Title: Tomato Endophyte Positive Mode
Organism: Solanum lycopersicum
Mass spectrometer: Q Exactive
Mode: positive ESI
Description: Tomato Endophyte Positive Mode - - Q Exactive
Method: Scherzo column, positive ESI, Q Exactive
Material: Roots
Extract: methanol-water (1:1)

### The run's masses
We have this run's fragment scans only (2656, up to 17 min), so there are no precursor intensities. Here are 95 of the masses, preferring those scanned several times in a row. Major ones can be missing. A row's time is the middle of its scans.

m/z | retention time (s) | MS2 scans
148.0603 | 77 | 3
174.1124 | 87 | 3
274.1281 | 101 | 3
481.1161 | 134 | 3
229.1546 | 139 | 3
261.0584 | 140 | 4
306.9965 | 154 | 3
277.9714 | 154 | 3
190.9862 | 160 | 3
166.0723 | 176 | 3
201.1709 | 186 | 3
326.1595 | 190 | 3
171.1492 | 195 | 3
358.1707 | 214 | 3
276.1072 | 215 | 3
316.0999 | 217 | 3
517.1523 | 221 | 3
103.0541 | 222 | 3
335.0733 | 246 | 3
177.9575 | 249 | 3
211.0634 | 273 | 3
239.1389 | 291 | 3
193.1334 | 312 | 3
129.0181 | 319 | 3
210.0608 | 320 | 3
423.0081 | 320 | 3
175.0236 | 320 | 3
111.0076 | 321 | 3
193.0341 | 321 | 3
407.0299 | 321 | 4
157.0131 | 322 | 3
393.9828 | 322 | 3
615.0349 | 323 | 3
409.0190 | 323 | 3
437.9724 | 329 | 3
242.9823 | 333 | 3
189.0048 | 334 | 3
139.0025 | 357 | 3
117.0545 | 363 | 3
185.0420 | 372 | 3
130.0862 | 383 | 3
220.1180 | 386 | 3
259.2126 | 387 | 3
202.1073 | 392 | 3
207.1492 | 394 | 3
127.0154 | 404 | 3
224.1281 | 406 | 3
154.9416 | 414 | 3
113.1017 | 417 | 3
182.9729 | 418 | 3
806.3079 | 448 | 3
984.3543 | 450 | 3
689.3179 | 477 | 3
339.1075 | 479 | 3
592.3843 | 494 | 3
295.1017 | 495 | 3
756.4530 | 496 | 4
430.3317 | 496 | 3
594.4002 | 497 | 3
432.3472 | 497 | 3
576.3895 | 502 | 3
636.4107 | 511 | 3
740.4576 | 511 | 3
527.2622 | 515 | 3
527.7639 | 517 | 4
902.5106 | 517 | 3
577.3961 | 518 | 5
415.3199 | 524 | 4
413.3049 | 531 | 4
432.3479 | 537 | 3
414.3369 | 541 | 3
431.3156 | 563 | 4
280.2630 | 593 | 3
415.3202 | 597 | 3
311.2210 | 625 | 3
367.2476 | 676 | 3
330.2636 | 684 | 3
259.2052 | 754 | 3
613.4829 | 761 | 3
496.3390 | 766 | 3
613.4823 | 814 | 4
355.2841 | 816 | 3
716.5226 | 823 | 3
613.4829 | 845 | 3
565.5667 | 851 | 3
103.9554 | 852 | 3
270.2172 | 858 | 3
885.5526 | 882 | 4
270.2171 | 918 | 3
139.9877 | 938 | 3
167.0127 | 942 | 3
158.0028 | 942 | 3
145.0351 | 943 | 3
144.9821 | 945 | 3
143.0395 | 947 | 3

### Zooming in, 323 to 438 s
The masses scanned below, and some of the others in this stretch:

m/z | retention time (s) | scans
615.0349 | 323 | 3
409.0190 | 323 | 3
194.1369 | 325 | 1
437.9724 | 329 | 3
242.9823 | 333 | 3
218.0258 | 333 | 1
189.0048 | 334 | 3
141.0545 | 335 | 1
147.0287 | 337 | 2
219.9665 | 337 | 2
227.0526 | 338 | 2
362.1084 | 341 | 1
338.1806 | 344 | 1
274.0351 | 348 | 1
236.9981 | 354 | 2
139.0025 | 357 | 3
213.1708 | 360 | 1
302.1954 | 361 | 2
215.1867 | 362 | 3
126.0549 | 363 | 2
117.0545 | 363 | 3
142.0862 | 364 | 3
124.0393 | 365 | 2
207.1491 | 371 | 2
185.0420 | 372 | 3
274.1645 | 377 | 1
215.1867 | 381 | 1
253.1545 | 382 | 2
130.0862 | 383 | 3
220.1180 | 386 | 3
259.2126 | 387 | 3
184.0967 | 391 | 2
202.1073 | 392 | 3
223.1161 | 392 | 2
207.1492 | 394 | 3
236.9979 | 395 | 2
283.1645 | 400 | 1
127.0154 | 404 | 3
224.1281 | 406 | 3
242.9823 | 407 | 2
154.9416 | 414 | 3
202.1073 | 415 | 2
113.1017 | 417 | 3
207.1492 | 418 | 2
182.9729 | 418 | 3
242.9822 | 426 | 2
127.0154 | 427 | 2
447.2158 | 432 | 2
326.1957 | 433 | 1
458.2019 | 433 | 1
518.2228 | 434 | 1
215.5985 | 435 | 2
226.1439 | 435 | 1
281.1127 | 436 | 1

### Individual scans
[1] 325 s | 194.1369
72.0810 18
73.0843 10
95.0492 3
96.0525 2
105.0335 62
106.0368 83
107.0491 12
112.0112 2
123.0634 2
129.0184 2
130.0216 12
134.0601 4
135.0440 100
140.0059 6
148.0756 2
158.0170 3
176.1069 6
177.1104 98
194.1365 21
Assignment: Composition C11H17N2O+; not identified further. What was isolated is the M+1 isotope of that ion.

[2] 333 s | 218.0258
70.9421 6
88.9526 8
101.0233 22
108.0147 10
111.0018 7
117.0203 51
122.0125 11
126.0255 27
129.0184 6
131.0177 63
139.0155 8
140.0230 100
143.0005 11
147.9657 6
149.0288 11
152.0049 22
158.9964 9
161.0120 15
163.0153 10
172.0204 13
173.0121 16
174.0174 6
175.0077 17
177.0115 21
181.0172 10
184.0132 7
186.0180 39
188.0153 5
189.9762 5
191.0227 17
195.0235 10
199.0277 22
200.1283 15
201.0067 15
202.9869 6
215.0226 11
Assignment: Reads as calcium adduct ion (CaC7H13NO2Cl+). (p = 0.52)

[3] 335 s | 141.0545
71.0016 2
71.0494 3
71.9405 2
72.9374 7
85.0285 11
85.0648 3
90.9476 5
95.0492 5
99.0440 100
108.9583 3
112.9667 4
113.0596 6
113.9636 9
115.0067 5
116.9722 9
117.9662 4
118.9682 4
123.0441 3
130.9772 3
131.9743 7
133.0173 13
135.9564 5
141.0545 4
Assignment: Composition C7H9O3+; not identified further. (p = 1.00).
Peak formulas, by exact mass: 85.0285: C4H5O2+ loss of C3H4O; 95.0492: C6H7O+ loss of CH2O2; 99.0440: C5H7O2+ loss of C2H2O; 113.0596: C6H9O2+ loss of CO; 141.0545: C7H9O3+ (precursor)

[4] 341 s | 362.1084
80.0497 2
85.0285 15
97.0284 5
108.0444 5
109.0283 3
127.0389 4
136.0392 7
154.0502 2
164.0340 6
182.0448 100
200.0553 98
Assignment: Ion C14H20NO10+, likely [M+H]+ of C14H19NO10; structure open. (p = 0.91).
Peak formulas, by exact mass: 85.0285: C4H5O2+; 97.0284: C5H5O2+; 108.0444: C6H6NO+; 136.0392: C7H6NO2+; 164.0340: C8H6NO3+; 182.0448: C8H8NO4+; 200.0553: C8H10NO5+

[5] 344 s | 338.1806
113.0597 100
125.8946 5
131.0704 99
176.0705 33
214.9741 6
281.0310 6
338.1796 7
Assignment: Composition C14H28NO8+; not identified further. This scan alone may not settle the call. (p = 0.91).
Peak formulas, by exact mass: 113.0597: C6H9O2+; 131.0704: C6H11O3+; 176.0705: C10H10NO2+; 338.1796: C14H28NO8+ (precursor)

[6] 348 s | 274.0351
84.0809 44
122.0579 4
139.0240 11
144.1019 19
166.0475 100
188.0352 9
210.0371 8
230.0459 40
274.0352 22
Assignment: Ion C8H13NNaO6S+, likely [M+Na]+ of C8H13NO6S; structure open. (p = 0.95). Likely class: Carboxylic acids and derivatives.
Peak formulas, by exact mass: 84.0809: C5H10N+; 139.0240: C3H7O6+; 166.0475: C6H9NNaO3+; 188.0352: C5H11NNaO3S+ loss of C3H2O3; 210.0371: C7H9NNaO5+ loss of CH4OS; 230.0459: C7H13NNaO4S+ loss of CO2; 274.0352: C8H13NNaO6S+ (precursor)
Chance of each structure for C8H13NO6S [M+Na]+: CS(=O)CCC(NC(=O)CC(=O)O)C(=O)O (in silico) (17%); something else (83%)

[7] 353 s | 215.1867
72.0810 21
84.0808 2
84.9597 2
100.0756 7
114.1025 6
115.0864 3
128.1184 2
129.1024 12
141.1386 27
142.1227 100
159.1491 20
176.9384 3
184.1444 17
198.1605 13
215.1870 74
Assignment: Ion C10H23N4O+, likely [M+H]+ of C10H22N4O; structure open. (p = 0.94). Likely class: Carboxylic acids and derivatives.
Peak formulas, by exact mass: 72.0810: C4H10N+; 100.0756: C5H10NO+; 114.1025: C5H12N3+; 129.1024: C6H13N2O+ loss of C4H10N2; 141.1386: C8H17N2+ loss of C2H6N2O; 142.1227: C8H16NO+ loss of C2H7N3; 159.1491: C8H19N2O+ loss of C2H4N2; 184.1444: C9H18N3O+ loss of CH5N; 198.1605: C10H20N3O+ loss of NH3; 215.1870: C10H23N4O+ (precursor)

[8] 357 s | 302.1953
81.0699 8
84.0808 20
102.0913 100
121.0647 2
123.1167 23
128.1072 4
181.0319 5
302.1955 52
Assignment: Tentatively CC1(C)CC(OC(=O)CCC(=O)O)CC(C)(C)N1CCO (C15H27NO5, [M+H]+). (p = 0.64).
Peak formulas, by exact mass: 81.0699: C6H9+; 84.0808: C5H10N+; 102.0913: C5H12NO+; 123.1167: C9H15+; 128.1072: C7H14NO+; 302.1955: C15H28NO5+ (precursor)
Chance of each structure for C15H27NO5 [M+H]+: CC1(C)CC(OC(=O)CCC(=O)O)CC(C)(C)N1CCO (64%); CC1(C)CC(O)CC(C)(C)N1CCOC(=O)CCC(=O)O (5%); CCON1C(C)(C)CC(OC(=O)CCC(=O)O)CC1(C)C (4%); CC(O)N1C(C)(C)CC(OC(=O)CCC(=O)O)CC1(C)C (3%); something else (24%)

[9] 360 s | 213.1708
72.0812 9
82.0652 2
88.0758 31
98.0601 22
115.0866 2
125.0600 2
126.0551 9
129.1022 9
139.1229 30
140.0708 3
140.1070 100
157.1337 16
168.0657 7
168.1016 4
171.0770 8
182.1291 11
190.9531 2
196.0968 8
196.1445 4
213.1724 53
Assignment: Ion C10H21N4O+, likely [M+H]+ of C10H20N4O; structure open. (p = 0.92).
Peak formulas, by exact mass: 72.0812: C4H10N+; 88.0758: C4H10NO+; 98.0601: C5H8NO+; 129.1022: C6H13N2O+ loss of C4H8N2; 139.1229: C8H15N2+ loss of C2H6N2O; 140.1070: C8H14NO+ loss of C2H7N3; 157.1337: C8H17N2O+ loss of C2H4N2; 182.1291: C9H16N3O+ loss of CH5N; 196.1445: C10H18N3O+ loss of NH3; 213.1724: C10H21N4O+ (precursor)

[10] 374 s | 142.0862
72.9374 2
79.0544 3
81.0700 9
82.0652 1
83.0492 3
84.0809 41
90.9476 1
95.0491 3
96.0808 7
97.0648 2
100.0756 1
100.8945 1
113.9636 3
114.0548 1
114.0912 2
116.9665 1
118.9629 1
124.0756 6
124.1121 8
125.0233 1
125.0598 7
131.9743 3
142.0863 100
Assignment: Tentative composition C7H12NO2+. (p = 0.85).
Peak formulas, by exact mass: 79.0544: C6H7+ loss of CH5NO2; 81.0700: C6H9+ loss of CH3NO2; 83.0492: C5H7O+ loss of C2H5NO; 84.0809: C5H10N+ loss of C2H2O2; 95.0491: C6H7O+ loss of CH5NO; 96.0808: C6H10N+ loss of CH2O2; 97.0648: C6H9O+ loss of CH3NO; 114.0912: C6H12NO+ loss of CO; 124.0756: C7H10NO+ loss of H2O; 125.0598: C7H9O2+ loss of NH3; 142.0863: C7H12NO2+ (precursor)

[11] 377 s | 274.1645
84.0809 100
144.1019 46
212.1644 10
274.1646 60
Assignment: Tentative composition C13H24NO5+. (p = 0.62).
Peak formulas, by exact mass: 84.0809: C5H10N+; 144.1019: C7H14NO2+; 212.1644: C12H22NO2+ loss of CH2O3; 274.1646: C13H24NO5+ (precursor)

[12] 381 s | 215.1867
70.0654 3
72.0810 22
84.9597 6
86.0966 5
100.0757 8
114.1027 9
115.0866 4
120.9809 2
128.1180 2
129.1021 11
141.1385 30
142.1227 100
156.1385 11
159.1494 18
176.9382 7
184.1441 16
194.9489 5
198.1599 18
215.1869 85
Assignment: Level 3: related to the [M+H]+ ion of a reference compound, CCCC(=O)NCCCCN=C(N)N, with +CH2 (+14.0157 Da). Ion C10H23N4O+, neutral C10H22N4O. Treat the relationship as a lead only.
Peak formulas, by exact mass: 72.0810: C4H10N+; 86.0966: C5H12N+; 100.0757: C5H10NO+; 114.1027: C5H12N3+; 115.0866: C5H11N2O+; 128.1180: C6H14N3+ loss of C4H9NO; 129.1021: C6H13N2O+ loss of C4H10N2; 141.1385: C8H17N2+ loss of C2H6N2O; 142.1227: C8H16NO+ loss of C2H7N3; 156.1385: C9H18NO+ loss of CH5N3; 159.1494: C8H19N2O+ loss of C2H4N2; 184.1441: C9H18N3O+ loss of CH5N; 198.1599: C10H20N3O+ loss of NH3; 215.1869: C10H23N4O+ (precursor)

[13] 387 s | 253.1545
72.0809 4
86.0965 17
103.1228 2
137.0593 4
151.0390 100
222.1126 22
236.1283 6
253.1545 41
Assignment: Ion C13H21N2O3+, likely [M+H]+ of C13H20N2O3; structure open. (p = 0.98). Likely class: Benzene and substituted derivatives.
Peak formulas, by exact mass: 86.0965: C5H12N+; 137.0593: C8H9O2+; 151.0390: C8H7O3+; 222.1126: C12H16NO3+ loss of CH5N; 236.1283: C13H18NO3+ loss of NH3; 253.1545: C13H21N2O3+ (precursor)

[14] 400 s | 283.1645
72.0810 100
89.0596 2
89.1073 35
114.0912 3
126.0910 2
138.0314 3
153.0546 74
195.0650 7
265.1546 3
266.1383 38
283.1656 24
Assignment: Ion C14H23N2O4+, likely [M+H]+ of C14H22N2O4; structure open. (p = 1.00). Likely class: Phenols.
Peak formulas, by exact mass: 72.0810: C4H10N+; 89.1073: C4H13N2+; 153.0546: C8H9O3+; 195.0650: C10H11O4+ loss of C4H12N2; 266.1383: C14H20NO4+ loss of NH3; 283.1656: C14H23N2O4+ (precursor)

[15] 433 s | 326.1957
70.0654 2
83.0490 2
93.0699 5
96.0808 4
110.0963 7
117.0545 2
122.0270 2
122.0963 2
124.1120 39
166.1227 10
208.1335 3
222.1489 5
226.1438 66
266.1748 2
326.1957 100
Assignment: Composition C17H28NO5+; not identified further. (p = 1.00). Likely class: Tropane alkaloids.
Peak formulas, by exact mass: 93.0699: C7H9+; 96.0808: C6H10N+; 110.0963: C7H12N+; 124.1120: C8H14N+; 166.1227: C10H16NO+; 208.1335: C12H18NO2+; 222.1489: C13H20NO2+; 226.1438: C12H20NO3+; 326.1957: C17H28NO5+ (precursor)

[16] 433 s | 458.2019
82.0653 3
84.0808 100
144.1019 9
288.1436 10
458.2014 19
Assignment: Formula only (level 4): ion C21H32NO10+; adduct uncertain.
Peak formulas, by exact mass: 288.1436: C13H22NO6+; 458.2014: C21H32NO10+ (precursor)

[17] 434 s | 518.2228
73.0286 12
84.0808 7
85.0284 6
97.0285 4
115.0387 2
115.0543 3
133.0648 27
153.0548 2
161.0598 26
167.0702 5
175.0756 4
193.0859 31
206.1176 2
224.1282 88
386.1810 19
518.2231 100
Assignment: Composition C23H36NO12+; not identified further. (p = 0.93).
Peak formulas, by exact mass: 73.0286: C3H5O2+; 84.0808: C5H10N+; 85.0284: C4H5O2+; 97.0285: C5H5O2+; 133.0648: C9H9O+; 161.0598: C10H9O2+; 167.0702: C9H11O3+; 175.0756: C11H11O2+; 193.0859: C11H13O3+; 224.1282: C12H18NO3+; 386.1810: C18H28NO8+; 518.2231: C23H36NO12+ (precursor)

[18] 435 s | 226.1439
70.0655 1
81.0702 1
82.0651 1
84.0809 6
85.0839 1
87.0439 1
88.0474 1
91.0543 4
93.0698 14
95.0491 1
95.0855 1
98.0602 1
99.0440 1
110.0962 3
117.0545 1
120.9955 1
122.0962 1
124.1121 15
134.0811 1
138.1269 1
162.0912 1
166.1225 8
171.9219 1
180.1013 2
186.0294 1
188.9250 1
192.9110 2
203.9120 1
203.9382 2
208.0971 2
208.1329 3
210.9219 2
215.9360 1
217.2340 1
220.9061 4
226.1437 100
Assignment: Composition C12H20NO3+; not identified further. (p = 0.99).
Peak formulas, by exact mass: 70.0655: C4H8N+; 81.0702: C6H9+; 82.0651: C5H8N+; 84.0809: C5H10N+; 87.0439: C4H7O2+; 91.0543: C7H7+; 93.0698: C7H9+; 95.0491: C6H7O+; 95.0855: C7H11+; 98.0602: C5H8NO+; 99.0440: C5H7O2+; 110.0962: C7H12N+; 117.0545: C5H9O3+; 122.0962: C8H12N+; 124.1121: C8H14N+; 134.0811: C5H12NO3+ loss of C7H8; 138.1269: C9H16N+ loss of C3H4O3; 166.1225: C10H16NO+ loss of C2H4O2; 180.1013: C10H14NO2+ loss of C2H6O; 208.1329: C12H18NO2+ loss of H2O; 226.1437: C12H20NO3+ (precursor)

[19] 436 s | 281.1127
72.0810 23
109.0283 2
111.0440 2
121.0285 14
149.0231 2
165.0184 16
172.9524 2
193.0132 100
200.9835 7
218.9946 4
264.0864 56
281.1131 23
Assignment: Composition C13H17N2O5+; not identified further. (p = 1.00). Likely class: Benzene and substituted derivatives.
Peak formulas, by exact mass: 72.0810: C4H10N+; 121.0285: C7H5O2+; 165.0184: C8H5O4+; 193.0132: C9H5O5+ loss of C4H12N2; 264.0864: C13H14NO5+ loss of NH3; 281.1131: C13H17N2O5+ (precursor)

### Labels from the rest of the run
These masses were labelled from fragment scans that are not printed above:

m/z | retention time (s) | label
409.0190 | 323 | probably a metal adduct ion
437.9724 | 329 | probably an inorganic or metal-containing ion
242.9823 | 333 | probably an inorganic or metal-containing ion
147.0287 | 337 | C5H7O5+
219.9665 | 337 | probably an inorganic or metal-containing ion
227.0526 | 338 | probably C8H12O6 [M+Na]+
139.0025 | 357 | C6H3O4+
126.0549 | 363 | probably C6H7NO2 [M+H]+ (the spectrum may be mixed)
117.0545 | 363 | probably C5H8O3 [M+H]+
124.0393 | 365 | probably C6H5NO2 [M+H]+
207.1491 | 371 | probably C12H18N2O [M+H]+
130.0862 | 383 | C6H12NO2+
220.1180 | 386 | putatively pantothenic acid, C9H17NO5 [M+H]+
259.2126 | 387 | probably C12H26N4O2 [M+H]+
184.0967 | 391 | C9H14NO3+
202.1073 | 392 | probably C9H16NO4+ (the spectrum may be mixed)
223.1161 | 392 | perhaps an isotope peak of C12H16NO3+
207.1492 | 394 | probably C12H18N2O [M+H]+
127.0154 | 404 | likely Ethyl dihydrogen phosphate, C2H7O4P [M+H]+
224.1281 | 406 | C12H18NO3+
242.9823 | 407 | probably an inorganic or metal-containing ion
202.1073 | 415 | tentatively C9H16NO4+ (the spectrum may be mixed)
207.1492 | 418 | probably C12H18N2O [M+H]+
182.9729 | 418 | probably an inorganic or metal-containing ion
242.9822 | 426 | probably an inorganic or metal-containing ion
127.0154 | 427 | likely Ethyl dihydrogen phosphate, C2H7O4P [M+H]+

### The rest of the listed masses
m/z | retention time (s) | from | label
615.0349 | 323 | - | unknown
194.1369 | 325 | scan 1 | perhaps an isotope peak of C11H17N2O+
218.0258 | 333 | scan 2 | probably a calcium adduct ion
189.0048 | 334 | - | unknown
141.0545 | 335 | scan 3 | C7H9O3+
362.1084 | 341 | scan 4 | probably C14H19NO10 [M+H]+
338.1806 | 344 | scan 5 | probably C14H28NO8+
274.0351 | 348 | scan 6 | probably C8H13NO6S [M+Na]+
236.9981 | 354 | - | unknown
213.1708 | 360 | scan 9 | probably C10H20N4O [M+H]+
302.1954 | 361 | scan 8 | tentatively CC1(C)CC(OC(=O)CCC(=O)O)CC(C)(C)N1CCO, C15H27NO5 [M+H]+, usually a lab contaminant
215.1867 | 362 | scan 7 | probably C10H22N4O [M+H]+
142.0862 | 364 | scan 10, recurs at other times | tentatively C7H12NO2+ (perhaps background, or a peak's tail)
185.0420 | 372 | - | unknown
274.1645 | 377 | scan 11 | tentatively C13H24NO5+
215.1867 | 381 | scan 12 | probably C10H22N4O [M+H]+
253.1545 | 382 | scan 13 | probably C13H20N2O3 [M+H]+
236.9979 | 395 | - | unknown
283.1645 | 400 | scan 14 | probably C14H22N2O4 [M+H]+
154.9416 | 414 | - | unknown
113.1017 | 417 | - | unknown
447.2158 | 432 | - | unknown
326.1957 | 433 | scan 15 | C17H28NO5+
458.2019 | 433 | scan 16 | C21H32NO10+
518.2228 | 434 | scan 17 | C23H36NO12+
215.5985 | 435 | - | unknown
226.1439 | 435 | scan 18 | C12H20NO3+
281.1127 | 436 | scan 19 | C13H17N2O5+